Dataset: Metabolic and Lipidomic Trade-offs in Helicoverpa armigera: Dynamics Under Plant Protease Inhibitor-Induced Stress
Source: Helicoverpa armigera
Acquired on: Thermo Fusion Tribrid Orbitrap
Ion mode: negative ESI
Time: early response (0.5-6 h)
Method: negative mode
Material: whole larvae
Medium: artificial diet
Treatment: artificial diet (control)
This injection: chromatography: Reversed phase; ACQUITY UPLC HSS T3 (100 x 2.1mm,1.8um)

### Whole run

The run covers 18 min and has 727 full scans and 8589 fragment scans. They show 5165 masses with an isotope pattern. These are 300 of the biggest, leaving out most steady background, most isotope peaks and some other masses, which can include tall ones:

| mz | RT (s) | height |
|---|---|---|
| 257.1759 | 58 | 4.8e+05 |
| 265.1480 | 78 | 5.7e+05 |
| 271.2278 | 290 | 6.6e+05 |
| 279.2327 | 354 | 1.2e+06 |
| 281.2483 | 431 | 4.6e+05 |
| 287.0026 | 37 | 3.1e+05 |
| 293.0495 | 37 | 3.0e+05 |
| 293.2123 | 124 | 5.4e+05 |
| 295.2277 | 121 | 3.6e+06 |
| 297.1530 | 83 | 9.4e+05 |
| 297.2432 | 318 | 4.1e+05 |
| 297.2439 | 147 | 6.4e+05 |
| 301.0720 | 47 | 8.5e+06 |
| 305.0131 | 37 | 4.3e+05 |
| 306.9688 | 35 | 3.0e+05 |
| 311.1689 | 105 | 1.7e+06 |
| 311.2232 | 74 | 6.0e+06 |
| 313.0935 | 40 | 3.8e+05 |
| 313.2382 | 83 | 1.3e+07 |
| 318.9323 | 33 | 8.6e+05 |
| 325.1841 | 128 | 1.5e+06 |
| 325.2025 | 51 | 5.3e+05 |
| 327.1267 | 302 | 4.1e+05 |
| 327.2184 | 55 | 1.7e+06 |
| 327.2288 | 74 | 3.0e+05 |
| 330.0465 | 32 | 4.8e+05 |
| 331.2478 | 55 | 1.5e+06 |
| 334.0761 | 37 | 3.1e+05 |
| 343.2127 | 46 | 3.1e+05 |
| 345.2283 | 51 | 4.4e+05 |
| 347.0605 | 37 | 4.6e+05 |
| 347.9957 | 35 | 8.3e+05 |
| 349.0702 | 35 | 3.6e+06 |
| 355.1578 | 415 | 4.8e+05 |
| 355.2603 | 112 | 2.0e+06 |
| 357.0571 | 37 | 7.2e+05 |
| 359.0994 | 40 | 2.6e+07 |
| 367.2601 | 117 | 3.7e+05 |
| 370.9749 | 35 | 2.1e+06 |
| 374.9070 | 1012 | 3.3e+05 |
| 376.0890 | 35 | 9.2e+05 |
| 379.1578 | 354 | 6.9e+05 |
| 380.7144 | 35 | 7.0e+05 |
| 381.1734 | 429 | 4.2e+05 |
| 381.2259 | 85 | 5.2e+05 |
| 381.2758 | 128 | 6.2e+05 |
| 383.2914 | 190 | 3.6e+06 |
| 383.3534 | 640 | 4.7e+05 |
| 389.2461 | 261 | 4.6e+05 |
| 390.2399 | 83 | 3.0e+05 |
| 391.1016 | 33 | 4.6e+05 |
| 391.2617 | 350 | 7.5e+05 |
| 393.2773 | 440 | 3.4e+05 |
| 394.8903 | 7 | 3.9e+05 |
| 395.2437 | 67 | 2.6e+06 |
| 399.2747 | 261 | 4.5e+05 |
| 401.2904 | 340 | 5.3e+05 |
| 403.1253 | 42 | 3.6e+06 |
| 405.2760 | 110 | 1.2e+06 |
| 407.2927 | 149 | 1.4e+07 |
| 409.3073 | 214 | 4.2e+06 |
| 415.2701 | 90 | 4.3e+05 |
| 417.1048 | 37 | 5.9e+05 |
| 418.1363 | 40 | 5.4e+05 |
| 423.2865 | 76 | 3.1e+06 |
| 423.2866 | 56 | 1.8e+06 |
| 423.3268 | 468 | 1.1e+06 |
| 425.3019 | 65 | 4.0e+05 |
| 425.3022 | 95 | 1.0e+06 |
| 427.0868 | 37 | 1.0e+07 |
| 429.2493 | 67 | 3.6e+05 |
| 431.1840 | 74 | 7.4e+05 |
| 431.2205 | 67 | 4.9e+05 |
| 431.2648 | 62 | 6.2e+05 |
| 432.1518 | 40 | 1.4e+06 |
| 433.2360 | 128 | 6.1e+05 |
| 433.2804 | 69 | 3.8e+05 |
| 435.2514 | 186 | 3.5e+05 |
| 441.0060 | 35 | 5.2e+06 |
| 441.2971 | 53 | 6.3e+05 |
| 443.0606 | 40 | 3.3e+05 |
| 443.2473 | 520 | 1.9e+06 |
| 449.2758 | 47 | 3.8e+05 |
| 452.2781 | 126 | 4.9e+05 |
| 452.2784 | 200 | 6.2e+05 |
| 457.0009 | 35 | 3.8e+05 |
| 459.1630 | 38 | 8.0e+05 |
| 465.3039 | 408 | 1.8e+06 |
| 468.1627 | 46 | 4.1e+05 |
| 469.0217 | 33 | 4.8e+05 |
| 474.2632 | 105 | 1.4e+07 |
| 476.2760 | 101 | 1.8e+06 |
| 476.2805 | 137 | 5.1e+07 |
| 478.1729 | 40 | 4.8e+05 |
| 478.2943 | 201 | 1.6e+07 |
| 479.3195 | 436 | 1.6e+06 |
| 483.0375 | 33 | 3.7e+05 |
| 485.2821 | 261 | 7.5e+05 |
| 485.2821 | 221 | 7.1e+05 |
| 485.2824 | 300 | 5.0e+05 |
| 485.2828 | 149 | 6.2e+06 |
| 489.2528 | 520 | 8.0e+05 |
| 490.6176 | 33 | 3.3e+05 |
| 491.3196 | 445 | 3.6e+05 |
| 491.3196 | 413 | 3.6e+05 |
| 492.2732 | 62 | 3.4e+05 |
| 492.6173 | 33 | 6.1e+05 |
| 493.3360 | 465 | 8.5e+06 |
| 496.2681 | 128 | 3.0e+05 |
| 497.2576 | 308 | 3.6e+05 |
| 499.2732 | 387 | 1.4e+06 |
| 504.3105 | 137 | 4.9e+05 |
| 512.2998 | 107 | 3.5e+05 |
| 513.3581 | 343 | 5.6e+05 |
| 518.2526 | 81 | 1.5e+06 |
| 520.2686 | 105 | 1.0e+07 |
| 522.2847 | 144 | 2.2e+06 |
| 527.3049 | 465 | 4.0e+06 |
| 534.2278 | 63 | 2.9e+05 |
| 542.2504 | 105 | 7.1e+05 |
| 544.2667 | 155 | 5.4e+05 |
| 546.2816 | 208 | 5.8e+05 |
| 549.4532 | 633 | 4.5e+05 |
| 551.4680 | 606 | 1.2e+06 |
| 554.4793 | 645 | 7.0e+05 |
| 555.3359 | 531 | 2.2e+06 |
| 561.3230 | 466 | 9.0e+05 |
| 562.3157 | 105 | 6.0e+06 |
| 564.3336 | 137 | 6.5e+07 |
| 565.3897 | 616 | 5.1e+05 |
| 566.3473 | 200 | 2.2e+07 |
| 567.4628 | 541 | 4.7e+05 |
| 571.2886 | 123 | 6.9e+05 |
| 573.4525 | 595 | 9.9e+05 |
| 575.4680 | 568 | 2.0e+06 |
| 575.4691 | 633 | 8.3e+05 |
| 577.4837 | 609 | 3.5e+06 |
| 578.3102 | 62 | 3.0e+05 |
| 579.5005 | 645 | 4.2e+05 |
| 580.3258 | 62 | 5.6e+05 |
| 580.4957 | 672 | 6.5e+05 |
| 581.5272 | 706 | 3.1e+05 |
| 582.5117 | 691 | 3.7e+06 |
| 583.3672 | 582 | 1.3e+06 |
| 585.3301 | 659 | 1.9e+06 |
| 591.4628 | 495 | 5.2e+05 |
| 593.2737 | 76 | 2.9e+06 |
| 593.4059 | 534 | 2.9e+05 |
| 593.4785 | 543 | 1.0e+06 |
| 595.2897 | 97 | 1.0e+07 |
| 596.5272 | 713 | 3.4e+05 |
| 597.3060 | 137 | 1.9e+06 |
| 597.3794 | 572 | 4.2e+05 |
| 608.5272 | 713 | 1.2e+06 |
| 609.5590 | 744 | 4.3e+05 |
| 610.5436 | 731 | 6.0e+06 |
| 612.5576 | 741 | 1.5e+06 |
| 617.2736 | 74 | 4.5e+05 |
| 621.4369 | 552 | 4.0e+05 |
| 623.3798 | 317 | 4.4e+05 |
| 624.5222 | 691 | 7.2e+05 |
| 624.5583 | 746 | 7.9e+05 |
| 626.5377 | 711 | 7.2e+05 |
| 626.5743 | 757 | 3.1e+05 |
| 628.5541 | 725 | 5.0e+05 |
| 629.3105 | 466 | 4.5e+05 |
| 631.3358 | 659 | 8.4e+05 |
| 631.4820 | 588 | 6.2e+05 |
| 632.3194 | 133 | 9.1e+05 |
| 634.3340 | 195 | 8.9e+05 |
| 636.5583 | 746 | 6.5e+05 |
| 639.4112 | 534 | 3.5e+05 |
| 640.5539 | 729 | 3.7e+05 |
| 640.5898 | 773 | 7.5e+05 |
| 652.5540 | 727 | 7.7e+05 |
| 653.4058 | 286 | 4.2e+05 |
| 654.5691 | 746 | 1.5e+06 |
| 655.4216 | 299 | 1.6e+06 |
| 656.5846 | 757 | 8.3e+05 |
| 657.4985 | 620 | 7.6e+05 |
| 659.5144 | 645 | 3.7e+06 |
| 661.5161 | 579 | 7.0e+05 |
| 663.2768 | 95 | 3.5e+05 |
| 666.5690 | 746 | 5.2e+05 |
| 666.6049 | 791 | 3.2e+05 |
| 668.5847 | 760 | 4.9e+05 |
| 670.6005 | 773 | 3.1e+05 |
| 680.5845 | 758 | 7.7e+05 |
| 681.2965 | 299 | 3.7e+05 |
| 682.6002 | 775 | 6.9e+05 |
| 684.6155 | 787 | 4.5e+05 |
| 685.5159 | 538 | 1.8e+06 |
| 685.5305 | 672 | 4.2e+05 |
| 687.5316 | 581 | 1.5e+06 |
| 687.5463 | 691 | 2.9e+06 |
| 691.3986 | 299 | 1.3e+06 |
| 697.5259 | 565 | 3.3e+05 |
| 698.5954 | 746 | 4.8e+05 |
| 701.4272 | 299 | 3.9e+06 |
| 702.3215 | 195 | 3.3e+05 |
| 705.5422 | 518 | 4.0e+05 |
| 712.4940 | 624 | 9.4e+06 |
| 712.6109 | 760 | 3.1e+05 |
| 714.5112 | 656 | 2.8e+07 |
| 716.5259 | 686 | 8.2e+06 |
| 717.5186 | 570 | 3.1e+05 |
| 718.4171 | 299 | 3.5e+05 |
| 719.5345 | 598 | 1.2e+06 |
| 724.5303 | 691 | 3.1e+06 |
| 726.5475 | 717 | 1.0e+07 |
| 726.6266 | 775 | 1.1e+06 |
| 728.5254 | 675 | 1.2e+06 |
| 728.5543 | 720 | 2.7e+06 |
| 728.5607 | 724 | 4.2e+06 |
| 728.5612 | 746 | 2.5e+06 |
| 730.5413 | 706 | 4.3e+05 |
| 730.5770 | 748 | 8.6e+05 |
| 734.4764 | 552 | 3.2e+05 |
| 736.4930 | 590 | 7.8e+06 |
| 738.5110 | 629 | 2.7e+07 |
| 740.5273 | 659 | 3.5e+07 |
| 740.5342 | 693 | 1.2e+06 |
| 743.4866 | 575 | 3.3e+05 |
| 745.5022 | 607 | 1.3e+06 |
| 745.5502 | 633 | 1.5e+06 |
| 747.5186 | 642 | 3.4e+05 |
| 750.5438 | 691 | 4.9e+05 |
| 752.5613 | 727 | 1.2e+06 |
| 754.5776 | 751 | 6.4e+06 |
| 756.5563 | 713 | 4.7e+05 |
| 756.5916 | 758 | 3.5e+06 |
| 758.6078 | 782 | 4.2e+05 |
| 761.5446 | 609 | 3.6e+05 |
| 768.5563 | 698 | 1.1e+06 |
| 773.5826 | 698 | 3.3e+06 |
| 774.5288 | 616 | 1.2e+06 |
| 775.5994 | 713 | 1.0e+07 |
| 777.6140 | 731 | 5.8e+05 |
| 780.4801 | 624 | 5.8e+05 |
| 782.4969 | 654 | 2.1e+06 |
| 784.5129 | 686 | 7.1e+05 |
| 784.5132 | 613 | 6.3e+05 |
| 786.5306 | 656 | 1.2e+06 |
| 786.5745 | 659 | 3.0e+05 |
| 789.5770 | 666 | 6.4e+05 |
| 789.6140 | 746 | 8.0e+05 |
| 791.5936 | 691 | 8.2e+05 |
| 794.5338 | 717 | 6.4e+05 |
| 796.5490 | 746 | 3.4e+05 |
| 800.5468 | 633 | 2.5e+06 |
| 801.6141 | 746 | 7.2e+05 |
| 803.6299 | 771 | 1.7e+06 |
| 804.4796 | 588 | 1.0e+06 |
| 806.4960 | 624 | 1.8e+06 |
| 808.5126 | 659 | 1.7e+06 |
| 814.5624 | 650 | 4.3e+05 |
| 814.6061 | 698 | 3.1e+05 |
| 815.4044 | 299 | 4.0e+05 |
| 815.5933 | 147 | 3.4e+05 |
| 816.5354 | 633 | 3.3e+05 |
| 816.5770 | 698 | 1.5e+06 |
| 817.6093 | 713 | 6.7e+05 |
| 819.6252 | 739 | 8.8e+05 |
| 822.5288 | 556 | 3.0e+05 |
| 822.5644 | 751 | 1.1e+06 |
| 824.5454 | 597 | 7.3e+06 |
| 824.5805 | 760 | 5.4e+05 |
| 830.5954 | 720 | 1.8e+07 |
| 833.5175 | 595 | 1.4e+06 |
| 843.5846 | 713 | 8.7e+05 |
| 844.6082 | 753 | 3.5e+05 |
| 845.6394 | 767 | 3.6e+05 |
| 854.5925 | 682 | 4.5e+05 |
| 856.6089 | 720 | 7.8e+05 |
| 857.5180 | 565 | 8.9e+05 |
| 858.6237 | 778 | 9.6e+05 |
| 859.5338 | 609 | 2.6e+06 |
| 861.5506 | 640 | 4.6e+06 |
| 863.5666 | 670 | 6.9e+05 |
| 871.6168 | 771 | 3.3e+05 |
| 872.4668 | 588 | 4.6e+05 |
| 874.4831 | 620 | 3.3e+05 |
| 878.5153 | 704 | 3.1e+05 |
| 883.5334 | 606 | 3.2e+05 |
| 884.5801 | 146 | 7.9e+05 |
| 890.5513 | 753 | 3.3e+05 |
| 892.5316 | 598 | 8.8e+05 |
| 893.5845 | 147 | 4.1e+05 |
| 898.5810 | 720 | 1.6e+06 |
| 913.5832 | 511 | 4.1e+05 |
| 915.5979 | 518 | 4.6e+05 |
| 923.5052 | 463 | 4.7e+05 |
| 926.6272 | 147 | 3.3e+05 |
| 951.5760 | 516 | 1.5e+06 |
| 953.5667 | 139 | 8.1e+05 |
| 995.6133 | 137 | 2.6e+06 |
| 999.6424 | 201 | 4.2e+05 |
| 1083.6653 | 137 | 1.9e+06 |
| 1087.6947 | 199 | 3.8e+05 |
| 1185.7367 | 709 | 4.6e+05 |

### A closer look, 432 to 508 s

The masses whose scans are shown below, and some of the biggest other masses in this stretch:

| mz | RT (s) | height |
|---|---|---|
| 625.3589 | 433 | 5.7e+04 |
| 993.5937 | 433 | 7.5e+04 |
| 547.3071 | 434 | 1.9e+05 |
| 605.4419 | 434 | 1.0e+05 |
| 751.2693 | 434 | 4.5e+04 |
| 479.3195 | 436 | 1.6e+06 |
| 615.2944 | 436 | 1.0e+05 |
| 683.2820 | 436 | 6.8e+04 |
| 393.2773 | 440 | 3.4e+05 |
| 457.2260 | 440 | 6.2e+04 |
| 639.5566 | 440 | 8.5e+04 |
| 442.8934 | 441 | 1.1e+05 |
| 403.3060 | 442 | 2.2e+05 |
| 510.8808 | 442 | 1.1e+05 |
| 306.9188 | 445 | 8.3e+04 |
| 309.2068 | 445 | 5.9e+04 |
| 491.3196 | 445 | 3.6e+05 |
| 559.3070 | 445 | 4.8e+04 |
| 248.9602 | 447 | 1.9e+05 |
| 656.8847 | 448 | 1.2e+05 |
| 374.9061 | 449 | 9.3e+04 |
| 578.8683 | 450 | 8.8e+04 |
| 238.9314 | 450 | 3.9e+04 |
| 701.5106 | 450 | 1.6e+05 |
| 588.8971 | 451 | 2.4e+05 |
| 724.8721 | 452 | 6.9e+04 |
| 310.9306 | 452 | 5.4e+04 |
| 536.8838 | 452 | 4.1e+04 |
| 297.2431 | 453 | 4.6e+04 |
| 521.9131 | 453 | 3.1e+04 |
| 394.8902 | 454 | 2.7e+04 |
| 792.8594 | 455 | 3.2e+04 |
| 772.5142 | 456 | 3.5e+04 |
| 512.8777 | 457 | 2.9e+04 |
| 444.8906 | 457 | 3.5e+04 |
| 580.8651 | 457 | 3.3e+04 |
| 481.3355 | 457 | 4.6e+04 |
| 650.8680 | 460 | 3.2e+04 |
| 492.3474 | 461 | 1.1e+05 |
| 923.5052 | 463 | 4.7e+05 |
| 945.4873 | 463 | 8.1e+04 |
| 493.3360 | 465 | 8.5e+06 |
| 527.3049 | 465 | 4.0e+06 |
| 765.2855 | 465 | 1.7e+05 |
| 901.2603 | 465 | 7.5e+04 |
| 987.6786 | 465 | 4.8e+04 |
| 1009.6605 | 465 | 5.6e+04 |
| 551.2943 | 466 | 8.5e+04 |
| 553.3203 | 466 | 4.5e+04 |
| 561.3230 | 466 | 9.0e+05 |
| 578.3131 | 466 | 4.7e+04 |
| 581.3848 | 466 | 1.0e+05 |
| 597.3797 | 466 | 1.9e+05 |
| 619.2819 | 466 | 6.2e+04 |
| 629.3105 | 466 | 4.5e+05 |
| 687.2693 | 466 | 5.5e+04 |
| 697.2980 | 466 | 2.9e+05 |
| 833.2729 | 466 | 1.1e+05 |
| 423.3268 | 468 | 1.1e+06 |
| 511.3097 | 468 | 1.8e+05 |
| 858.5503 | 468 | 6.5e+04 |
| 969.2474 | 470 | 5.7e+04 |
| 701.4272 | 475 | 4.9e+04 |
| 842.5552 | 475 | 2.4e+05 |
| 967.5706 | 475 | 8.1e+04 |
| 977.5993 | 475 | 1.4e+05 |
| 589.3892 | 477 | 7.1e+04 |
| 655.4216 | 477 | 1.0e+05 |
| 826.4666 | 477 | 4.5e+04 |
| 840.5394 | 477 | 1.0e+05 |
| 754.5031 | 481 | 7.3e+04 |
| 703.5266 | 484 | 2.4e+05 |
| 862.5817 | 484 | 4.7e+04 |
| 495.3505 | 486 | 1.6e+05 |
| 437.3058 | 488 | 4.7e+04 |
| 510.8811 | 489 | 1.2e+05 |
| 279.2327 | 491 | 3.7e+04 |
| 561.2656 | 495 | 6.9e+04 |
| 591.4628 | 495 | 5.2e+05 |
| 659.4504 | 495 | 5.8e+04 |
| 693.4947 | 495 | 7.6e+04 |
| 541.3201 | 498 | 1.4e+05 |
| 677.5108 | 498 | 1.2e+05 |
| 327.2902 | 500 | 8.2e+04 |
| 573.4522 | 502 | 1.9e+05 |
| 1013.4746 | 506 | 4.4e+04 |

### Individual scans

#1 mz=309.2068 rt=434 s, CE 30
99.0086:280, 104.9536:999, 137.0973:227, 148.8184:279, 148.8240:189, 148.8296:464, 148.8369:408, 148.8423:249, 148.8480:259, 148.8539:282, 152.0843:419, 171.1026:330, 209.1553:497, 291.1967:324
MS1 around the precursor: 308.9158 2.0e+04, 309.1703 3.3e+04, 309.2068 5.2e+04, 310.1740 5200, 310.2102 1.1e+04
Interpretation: Ion formula C18H29O4-; adduct and structure open. Some main peaks are unassigned, so the spectrum may be mixed. The spectrum may be mixed.

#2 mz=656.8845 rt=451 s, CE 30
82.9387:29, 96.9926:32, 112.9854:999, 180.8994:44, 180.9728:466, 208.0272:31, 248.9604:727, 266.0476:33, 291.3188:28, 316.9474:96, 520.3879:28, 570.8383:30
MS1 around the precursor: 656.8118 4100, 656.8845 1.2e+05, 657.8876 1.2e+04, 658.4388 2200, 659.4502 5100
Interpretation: Reads as inorganic or metal-containing ion. (p = 0.80)

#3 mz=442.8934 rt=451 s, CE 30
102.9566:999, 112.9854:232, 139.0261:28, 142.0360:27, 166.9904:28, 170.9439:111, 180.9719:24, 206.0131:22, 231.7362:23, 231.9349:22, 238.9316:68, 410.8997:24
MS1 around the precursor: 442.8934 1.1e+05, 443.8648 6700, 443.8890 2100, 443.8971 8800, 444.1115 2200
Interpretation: Reads as inorganic or metal-containing ion. (p = 0.80)

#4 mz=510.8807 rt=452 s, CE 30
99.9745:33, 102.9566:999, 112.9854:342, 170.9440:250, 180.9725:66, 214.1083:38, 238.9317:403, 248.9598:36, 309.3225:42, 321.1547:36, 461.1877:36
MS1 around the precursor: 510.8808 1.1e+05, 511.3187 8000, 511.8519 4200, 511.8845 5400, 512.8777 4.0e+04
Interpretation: Reads as inorganic or metal-containing ion. (p = 0.80)

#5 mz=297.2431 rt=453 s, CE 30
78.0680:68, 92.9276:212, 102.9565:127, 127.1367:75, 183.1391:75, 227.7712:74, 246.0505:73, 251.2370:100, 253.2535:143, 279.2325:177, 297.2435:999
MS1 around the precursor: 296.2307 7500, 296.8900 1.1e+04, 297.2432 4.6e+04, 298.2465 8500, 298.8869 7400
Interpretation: Ion formula probably C18H33O3-.

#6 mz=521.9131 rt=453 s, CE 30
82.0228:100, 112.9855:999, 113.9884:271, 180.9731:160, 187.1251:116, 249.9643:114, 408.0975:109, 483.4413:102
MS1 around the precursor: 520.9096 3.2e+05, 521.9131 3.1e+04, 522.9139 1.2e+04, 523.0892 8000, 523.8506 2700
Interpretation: Reads as inorganic or metal-containing ion. (p = 0.80)

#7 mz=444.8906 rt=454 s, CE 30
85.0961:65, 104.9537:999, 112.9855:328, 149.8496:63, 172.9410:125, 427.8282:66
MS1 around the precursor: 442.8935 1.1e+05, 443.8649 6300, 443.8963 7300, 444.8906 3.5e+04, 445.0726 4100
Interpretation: Reads as inorganic or metal-containing ion. (p = 0.80)

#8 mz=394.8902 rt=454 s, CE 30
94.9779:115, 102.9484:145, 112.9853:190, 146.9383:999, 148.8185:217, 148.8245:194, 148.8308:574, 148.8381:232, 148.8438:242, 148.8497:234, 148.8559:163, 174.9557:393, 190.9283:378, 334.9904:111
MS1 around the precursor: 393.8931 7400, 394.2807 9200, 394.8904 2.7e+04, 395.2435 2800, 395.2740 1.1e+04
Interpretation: Reads as inorganic or metal-containing ion. (p = 0.80)

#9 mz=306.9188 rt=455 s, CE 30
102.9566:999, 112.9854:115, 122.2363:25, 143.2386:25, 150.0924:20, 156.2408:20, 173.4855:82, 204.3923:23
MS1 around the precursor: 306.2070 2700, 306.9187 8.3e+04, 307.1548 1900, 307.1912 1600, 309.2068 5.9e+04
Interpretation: Probably not a sample metabolite as such: salt cluster ion, C4H4O8ClNa4-. This scan alone may not settle the call. (p = 0.95)

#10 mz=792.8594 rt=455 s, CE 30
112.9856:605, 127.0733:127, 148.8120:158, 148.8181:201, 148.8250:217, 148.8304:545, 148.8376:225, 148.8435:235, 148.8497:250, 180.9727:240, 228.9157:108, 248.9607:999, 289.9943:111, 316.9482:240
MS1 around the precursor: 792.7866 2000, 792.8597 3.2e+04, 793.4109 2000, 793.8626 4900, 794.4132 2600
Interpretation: Probably not a sample metabolite as such: salt cluster ion, C12O12F18Na5-. (p = 0.67)

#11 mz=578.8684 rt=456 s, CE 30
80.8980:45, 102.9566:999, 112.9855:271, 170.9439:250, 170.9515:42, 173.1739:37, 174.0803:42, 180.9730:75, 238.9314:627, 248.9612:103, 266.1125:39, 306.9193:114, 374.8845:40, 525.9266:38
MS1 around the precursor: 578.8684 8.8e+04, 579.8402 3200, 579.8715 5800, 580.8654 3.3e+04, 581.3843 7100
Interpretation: Reads as inorganic or metal-containing ion. (p = 0.80)

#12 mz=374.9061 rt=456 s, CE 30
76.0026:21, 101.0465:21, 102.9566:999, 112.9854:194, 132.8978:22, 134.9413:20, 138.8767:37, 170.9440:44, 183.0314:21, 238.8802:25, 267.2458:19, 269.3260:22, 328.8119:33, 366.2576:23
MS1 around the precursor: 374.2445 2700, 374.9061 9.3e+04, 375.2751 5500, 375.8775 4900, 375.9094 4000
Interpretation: Probably not a sample metabolite as such: salt cluster ion, C5H5O10ClNa5-. (p = 0.97)

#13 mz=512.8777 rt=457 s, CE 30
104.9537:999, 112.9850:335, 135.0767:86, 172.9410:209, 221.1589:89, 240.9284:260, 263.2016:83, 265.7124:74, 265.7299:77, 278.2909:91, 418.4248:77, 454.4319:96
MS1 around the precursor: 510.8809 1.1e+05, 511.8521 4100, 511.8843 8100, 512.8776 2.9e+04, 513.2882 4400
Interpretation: Reads as inorganic or metal-containing ion. (p = 0.80)

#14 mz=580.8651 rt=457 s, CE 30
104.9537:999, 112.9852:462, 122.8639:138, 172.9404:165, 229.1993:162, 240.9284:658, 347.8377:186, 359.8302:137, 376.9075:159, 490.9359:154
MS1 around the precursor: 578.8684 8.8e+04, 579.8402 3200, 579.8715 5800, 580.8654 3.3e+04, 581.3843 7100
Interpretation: Reads as inorganic or metal-containing ion. (p = 0.80)

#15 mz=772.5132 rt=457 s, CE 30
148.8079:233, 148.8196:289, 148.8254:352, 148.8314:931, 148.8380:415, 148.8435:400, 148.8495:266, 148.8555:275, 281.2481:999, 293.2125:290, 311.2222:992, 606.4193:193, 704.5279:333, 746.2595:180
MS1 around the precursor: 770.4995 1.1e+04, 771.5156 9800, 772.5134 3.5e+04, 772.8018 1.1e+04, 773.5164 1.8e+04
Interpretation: Probably PE 36:3;O2, C41H76NO10P, as [M-H]-. Some main peaks are unassigned, so the spectrum may be mixed.

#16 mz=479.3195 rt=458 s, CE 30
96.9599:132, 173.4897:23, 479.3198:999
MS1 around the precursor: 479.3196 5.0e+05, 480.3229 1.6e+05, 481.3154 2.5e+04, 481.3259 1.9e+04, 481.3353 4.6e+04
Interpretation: [M-H]- of C28H48O4S; a weak lead is CC(C)C(C)CCC(C)C1CCC2C3CC=C4CC(OS(=O)(=O)O)CCC4(C)C3CCC12C or something close to it. This scan alone may not settle the call. (p = 0.67).
Assigned peaks: 96.9599 HO4S-; 479.3198 precursor
Chance of each structure for C28H48O4S [M-H]-: CC(C)C(C)CCC(C)C1CCC2C3CC=C4CC(OS(=O)(=O)O)CCC4(C)C3CCC12C: 0.22; CC1CCC2(C)C(=CCC3C2CCC2(C)C(C(C)CCC(OS(=O)(=O)O)C(C)C)CCC32)C1: 0.06; CC(C)CCCC(C)C1CCC2C1(C)CCC1C3(C)CCC(OS(=O)(=O)O)CC3=CCC12C: 0.04; not listed: 0.68

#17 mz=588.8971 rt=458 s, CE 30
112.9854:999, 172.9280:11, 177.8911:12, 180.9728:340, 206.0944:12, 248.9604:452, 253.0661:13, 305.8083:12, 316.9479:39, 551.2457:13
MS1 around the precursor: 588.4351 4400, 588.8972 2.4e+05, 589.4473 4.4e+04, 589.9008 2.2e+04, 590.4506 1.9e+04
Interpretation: Reads as inorganic or metal-containing ion. (p = 0.80)

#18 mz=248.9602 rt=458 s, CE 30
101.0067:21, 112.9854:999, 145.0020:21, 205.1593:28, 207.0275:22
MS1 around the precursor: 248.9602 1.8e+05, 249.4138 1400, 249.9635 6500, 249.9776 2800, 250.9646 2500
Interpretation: Reads as inorganic or metal-containing ion. (p = 0.65)

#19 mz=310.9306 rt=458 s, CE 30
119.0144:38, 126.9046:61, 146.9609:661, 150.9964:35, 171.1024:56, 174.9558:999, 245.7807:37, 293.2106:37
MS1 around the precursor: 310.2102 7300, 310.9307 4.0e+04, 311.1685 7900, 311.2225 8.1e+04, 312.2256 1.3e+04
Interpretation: Reads as inorganic or metal-containing ion. (p = 0.80) The spectrum may be mixed.

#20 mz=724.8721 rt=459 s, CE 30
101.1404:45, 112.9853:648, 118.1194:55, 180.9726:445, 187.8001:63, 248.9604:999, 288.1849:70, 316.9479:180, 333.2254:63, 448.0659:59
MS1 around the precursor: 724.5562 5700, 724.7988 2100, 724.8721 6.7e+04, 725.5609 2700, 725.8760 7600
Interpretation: Probably not a sample metabolite as such: salt cluster ion, C11H7O18F6Na8-. (p = 0.87)

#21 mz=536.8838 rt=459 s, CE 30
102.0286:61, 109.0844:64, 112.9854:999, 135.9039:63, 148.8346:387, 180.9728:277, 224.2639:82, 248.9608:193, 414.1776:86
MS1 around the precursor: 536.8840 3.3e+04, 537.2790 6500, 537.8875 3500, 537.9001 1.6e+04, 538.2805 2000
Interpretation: Reads as inorganic or metal-containing ion. (p = 0.80)

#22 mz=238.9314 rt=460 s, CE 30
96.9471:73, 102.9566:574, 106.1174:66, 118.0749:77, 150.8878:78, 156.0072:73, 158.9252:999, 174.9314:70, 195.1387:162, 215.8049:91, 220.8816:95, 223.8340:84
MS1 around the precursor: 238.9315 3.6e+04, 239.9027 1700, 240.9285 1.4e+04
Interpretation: Reads as inorganic or metal-containing ion. This scan alone may not settle the call. (p = 0.78)

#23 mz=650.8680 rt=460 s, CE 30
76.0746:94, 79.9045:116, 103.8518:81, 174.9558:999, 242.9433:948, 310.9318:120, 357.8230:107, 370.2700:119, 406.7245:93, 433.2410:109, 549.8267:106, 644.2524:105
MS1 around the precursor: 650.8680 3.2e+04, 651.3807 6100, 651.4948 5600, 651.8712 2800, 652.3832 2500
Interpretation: Reads as inorganic or metal-containing ion. This scan alone may not settle the call. (p = 0.78)

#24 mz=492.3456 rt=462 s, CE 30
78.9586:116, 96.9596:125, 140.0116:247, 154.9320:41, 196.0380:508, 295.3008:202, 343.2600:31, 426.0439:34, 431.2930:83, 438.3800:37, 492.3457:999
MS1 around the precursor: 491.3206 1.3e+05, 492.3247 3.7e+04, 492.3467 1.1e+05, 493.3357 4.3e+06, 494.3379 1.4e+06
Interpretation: Ion formula C25H51NO6P-; adduct and structure open. (p = 0.98). Class: Glycerophospholipids.
Assigned peaks: 78.9586 O3P-; 140.0116 C2H7NO4P-; 196.0380 C5H11NO5P-; 295.3008 C20H39O-; 431.2930 C23H44O5P-; 492.3457 precursor

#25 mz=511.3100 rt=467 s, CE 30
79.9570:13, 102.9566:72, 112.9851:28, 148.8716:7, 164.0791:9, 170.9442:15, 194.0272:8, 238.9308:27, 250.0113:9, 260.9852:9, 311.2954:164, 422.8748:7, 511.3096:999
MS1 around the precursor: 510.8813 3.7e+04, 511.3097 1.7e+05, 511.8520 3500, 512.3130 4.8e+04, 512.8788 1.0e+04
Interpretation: Ion formula C28H47O6S-; adduct and structure open. (p = 0.90). Class: Steroids and steroid derivatives. This ion alone may not settle the call.
Assigned peaks: 311.2954 C20H39O2-; 511.3096 precursor

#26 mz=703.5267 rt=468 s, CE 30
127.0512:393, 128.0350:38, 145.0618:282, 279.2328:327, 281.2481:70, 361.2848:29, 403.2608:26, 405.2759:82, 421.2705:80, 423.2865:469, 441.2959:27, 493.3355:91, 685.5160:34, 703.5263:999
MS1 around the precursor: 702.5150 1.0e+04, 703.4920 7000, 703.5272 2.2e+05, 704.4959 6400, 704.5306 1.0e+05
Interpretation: Ion formula probably C41H71N2O7-. (p = 0.74).
Assigned peaks: 127.0512 C5H7N2O2-; 128.0350 C5H6NO3-; 145.0618 C5H9N2O3-; 279.2328 C18H31O2-; 281.2481 C18H33O2-; 361.2848 C22H37N2O2-; 403.2608 C23H35N2O4-; 405.2759 C23H37N2O4-; 421.2705 C23H37N2O5-; 423.2865 C23H39N2O5-; 441.2959 C23H41N2O6-; 685.5160 C41H69N2O6-; 703.5263 precursor

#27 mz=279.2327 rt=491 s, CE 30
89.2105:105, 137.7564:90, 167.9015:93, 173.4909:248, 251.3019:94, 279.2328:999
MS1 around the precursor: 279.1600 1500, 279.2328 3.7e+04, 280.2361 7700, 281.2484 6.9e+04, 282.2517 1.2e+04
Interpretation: Ion formula probably C18H31O2-. Possibly formed in the source.

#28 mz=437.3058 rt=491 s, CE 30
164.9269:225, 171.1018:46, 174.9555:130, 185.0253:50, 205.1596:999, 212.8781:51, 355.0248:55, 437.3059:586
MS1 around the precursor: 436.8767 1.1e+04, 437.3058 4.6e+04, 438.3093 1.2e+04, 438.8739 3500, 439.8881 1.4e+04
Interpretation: [M-H]- of C29H42O3; probably (2,4-ditert-butylphenyl) 3,5-ditert-butyl-4-hydroxybenzoate, CC(C)(C)c1ccc(OC(=O)c2cc(C(C)(C)C)c(O)c(C(C)(C)C)c2)c(C(C)(C)C)c1 or a near isomer. (p = 0.71).
Assigned peaks: 171.1018 C9H15O3-; 205.1596 C14H21O-; 437.3059 precursor
Chance of each structure for C29H42O3 [M-H]-: (2,4-ditert-butylphenyl) 3,5-ditert-butyl-4-hydroxybenzoate, CC(C)(C)c1ccc(OC(=O)c2cc(C(C)(C)C)c(O)c(C(C)(C)C)c2)c(C(C)(C)C)c1: 0.48; not listed: 0.52

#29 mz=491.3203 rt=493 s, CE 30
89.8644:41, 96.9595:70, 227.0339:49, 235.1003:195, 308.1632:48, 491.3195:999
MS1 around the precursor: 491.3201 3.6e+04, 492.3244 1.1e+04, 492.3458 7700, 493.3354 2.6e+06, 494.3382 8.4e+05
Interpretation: Ion formula probably C29H47O4S-. This scan alone may not settle the call. (p = 0.82).
Assigned peaks: 96.9595 HO4S-; 235.1003 C10H19O4S-; 491.3195 precursor
Chance of each structure for C29H48O4S [M-H]-: CCC(C=CC(C)C1CCC2C3CC=C4CC(OS(=O)(=O)O)CCC4(C)C3CCC12C)C(C)C: 0.29; Hymenosulfate, CC(=CC(C)C1CCC2C3CC=C4CC(OS(=O)(=O)O)CCC4(C)C3CCC12C)C(C)C(C)C: 0.06; C=C(C)C(C)C(C)CC(C)C1CCC2C3CC=C4CC(OS(=O)(=O)O)CCC4(C)C3CCC12C: 0.06; not listed: 0.59

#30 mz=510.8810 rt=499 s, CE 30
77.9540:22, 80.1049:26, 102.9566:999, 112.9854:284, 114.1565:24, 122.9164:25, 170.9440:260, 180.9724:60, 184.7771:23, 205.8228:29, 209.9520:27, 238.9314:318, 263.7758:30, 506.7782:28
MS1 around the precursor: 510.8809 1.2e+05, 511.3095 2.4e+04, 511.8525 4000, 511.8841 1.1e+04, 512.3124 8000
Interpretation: Reads as inorganic or metal-containing ion. (p = 0.80)

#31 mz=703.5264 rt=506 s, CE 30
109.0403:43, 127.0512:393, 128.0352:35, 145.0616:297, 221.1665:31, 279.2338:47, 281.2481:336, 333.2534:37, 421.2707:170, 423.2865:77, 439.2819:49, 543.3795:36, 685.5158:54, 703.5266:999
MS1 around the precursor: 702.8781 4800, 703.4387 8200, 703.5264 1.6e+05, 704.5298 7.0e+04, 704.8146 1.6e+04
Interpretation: Ion formula probably C41H71N2O7-. (p = 0.66).
Assigned peaks: 109.0403 C5H5N2O-; 127.0512 C5H7N2O2-; 128.0352 C5H6NO3-; 145.0616 C5H9N2O3-; 221.1665 C13H21N2O-; 279.2338 C18H31O2-; 281.2481 C18H33O2-; 333.2534 C20H33N2O2-; 421.2707 C23H37N2O5-; 423.2865 C23H39N2O5-; 439.2819 C23H39N2O6-; 543.3795 C32H51N2O5-; 685.5158 C41H69N2O6-; 703.5266 precursor

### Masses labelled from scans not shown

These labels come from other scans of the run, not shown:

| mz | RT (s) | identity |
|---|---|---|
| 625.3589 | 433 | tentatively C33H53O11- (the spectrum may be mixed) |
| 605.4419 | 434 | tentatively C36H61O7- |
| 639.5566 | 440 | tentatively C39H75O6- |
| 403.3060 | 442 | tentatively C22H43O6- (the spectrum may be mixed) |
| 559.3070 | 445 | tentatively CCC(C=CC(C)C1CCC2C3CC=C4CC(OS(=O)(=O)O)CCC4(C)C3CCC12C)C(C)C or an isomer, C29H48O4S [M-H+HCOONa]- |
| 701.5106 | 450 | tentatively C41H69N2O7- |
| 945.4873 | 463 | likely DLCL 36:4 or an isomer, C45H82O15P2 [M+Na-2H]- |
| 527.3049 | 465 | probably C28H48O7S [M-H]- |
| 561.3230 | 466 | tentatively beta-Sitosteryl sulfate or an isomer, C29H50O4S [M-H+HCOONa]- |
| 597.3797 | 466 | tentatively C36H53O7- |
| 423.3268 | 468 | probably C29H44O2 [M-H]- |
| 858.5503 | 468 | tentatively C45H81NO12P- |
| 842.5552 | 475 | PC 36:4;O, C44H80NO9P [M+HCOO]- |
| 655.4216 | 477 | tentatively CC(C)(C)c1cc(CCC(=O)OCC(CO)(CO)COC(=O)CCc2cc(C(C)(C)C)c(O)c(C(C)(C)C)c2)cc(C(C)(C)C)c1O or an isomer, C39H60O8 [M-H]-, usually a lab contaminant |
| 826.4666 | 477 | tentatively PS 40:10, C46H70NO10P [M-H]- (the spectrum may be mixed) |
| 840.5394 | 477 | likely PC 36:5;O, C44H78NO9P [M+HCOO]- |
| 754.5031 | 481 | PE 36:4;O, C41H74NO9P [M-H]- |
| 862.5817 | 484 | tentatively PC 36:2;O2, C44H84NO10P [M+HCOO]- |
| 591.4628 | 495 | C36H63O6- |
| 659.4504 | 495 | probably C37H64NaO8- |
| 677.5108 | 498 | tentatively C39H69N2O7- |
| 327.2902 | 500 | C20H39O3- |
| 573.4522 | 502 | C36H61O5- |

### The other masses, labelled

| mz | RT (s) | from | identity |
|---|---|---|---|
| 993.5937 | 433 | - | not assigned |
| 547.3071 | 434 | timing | probably [M-H+HCOONa]- of the molecule that gives 479.3195 (C28H48O4S) |
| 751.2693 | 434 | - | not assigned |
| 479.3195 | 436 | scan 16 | tentatively CC(C)C(C)CCC(C)C1CCC2C3CC=C4CC(OS(=O)(=O)O)CCC4(C)C3CCC12C or an isomer, C28H48O4S [M-H]- |
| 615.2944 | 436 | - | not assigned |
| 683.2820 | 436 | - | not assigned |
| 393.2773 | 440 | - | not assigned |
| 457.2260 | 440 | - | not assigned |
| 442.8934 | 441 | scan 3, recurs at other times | probably an inorganic or metal-containing ion (perhaps background, or a peak's tail) |
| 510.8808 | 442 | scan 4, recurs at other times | probably an inorganic or metal-containing ion (perhaps background, or a peak's tail) |
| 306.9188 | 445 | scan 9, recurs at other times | probably a salt cluster ion (perhaps background, or a peak's tail) |
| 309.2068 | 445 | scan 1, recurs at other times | probably C18H29O4- (the spectrum may be mixed) (perhaps background, or a peak's tail) |
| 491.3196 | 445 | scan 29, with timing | probably [M-H]- of the molecule that gives 559.3070 (C29H48O4S) |
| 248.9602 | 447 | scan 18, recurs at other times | probably an inorganic or metal-containing ion (perhaps background, or a peak's tail) |
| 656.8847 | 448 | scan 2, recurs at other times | probably an inorganic or metal-containing ion (perhaps background, or a peak's tail) |
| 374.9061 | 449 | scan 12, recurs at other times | probably a salt cluster ion (perhaps background, or a peak's tail) |
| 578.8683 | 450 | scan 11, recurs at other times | probably an inorganic or metal-containing ion (perhaps background, or a peak's tail) |
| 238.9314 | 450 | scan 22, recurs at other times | probably an inorganic or metal-containing ion (perhaps background, or a peak's tail) |
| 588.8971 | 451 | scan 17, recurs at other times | probably an inorganic or metal-containing ion (perhaps background, or a peak's tail) |
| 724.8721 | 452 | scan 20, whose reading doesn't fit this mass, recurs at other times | not assigned (perhaps background, or a peak's tail) |
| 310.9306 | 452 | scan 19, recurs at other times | probably an inorganic or metal-containing ion (perhaps background, or a peak's tail) |
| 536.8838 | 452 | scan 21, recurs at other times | probably an inorganic or metal-containing ion (perhaps background, or a peak's tail) |
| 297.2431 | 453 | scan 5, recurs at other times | tentatively C18H33O3- (perhaps background, or a peak's tail) |
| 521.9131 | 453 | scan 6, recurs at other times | probably an inorganic or metal-containing ion (perhaps background, or a peak's tail) |
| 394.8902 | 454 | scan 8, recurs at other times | probably an inorganic or metal-containing ion (perhaps background, or a peak's tail) |
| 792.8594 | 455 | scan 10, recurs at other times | probably a salt cluster ion (perhaps background, or a peak's tail) |
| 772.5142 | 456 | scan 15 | likely PE 36:3;O2, C41H76NO10P [M-H]- (the spectrum may be mixed) |
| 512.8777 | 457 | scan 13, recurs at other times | probably an inorganic or metal-containing ion (perhaps background, or a peak's tail) |
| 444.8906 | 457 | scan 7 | probably an inorganic or metal-containing ion |
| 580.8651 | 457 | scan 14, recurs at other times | probably an inorganic or metal-containing ion (perhaps background, or a peak's tail) |
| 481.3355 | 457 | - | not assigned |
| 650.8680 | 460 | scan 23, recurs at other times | probably an inorganic or metal-containing ion (perhaps background, or a peak's tail) |
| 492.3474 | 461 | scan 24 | C25H51NO6P- |
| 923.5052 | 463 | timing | probably [M-H]- of the molecule that gives 945.4873 (likely DLCL 36:4 or an isomer) |
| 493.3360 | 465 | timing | probably [M-H]- of the molecule that gives 561.3230 (tentatively beta-Sitosteryl sulfate or an isomer) |
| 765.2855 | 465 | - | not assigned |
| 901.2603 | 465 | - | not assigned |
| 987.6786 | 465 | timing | probably [2M-H]- of the molecule that gives 561.3230 (tentatively beta-Sitosteryl sulfate or an isomer) |
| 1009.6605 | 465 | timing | probably [2M+Na-2H]- of the molecule that gives 561.3230 (tentatively beta-Sitosteryl sulfate or an isomer) |
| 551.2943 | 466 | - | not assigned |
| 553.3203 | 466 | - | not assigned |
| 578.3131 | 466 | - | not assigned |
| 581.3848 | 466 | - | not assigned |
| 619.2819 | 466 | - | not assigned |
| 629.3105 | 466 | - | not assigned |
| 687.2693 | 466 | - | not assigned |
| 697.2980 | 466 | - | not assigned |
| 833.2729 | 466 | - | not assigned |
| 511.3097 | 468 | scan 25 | probably C28H47O6S- |
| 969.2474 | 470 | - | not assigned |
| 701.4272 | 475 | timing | probably [M+HCOO]- of the molecule that gives 655.4216 (C39H60O8), usually a lab contaminant |
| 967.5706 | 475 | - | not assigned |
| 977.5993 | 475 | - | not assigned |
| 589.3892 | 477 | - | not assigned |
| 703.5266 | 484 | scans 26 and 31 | tentatively C41H71N2O7- |
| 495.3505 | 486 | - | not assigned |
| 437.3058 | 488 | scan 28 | likely (2,4-ditert-butylphenyl) 3,5-ditert-butyl-4-hydroxybenzoate or an isomer, C29H42O3 [M-H]- |
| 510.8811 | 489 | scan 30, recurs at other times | probably an inorganic or metal-containing ion (perhaps background, or a peak's tail) |
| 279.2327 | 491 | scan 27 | tentatively C18H31O2- |
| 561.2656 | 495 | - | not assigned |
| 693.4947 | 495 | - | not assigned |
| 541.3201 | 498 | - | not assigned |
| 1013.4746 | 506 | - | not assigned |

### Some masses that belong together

- At 436 s, 2 masses probably come from one molecule, tentatively CC(C)C(C)CCC(C)C1CCC2C3CC=C4CC(OS(=O)(=O)O)CCC4(C)C3CCC12C or an isomer (C28H48O4S): 479.3195 [M-H]- and 547.3071 [M-H+HCOONa]-.
- At 445 s, 2 masses probably come from one molecule, tentatively CCC(C=CC(C)C1CCC2C3CC=C4CC(OS(=O)(=O)O)CCC4(C)C3CCC12C)C(C)C or an isomer (C29H48O4S): 559.3070 [M-H+HCOONa]- and 491.3196 [M-H]-.
- At 463 s, 2 masses probably come from one molecule, likely DLCL 36:4 or an isomer (C45H82O15P2): 945.4873 [M+Na-2H]- and 923.5052 [M-H]-.
- At 466 s, 4 masses probably come from one molecule, tentatively beta-Sitosteryl sulfate or an isomer (C29H50O4S): 561.3230 [M-H+HCOONa]-, 493.3360 [M-H]-, 987.6786 [2M-H]- and 1009.6605 [2M+Na-2H]-.
- At 477 s, 2 masses probably come from one molecule, tentatively CC(C)(C)c1cc(CCC(=O)OCC(CO)(CO)COC(=O)CCc2cc(C(C)(C)C)c(O)c(C(C)(C)C)c2)cc(C(C)(C)C)c1O or an isomer (C39H60O8), usually a lab contaminant: 655.4216 [M-H]- and 701.4272 [M+HCOO]-.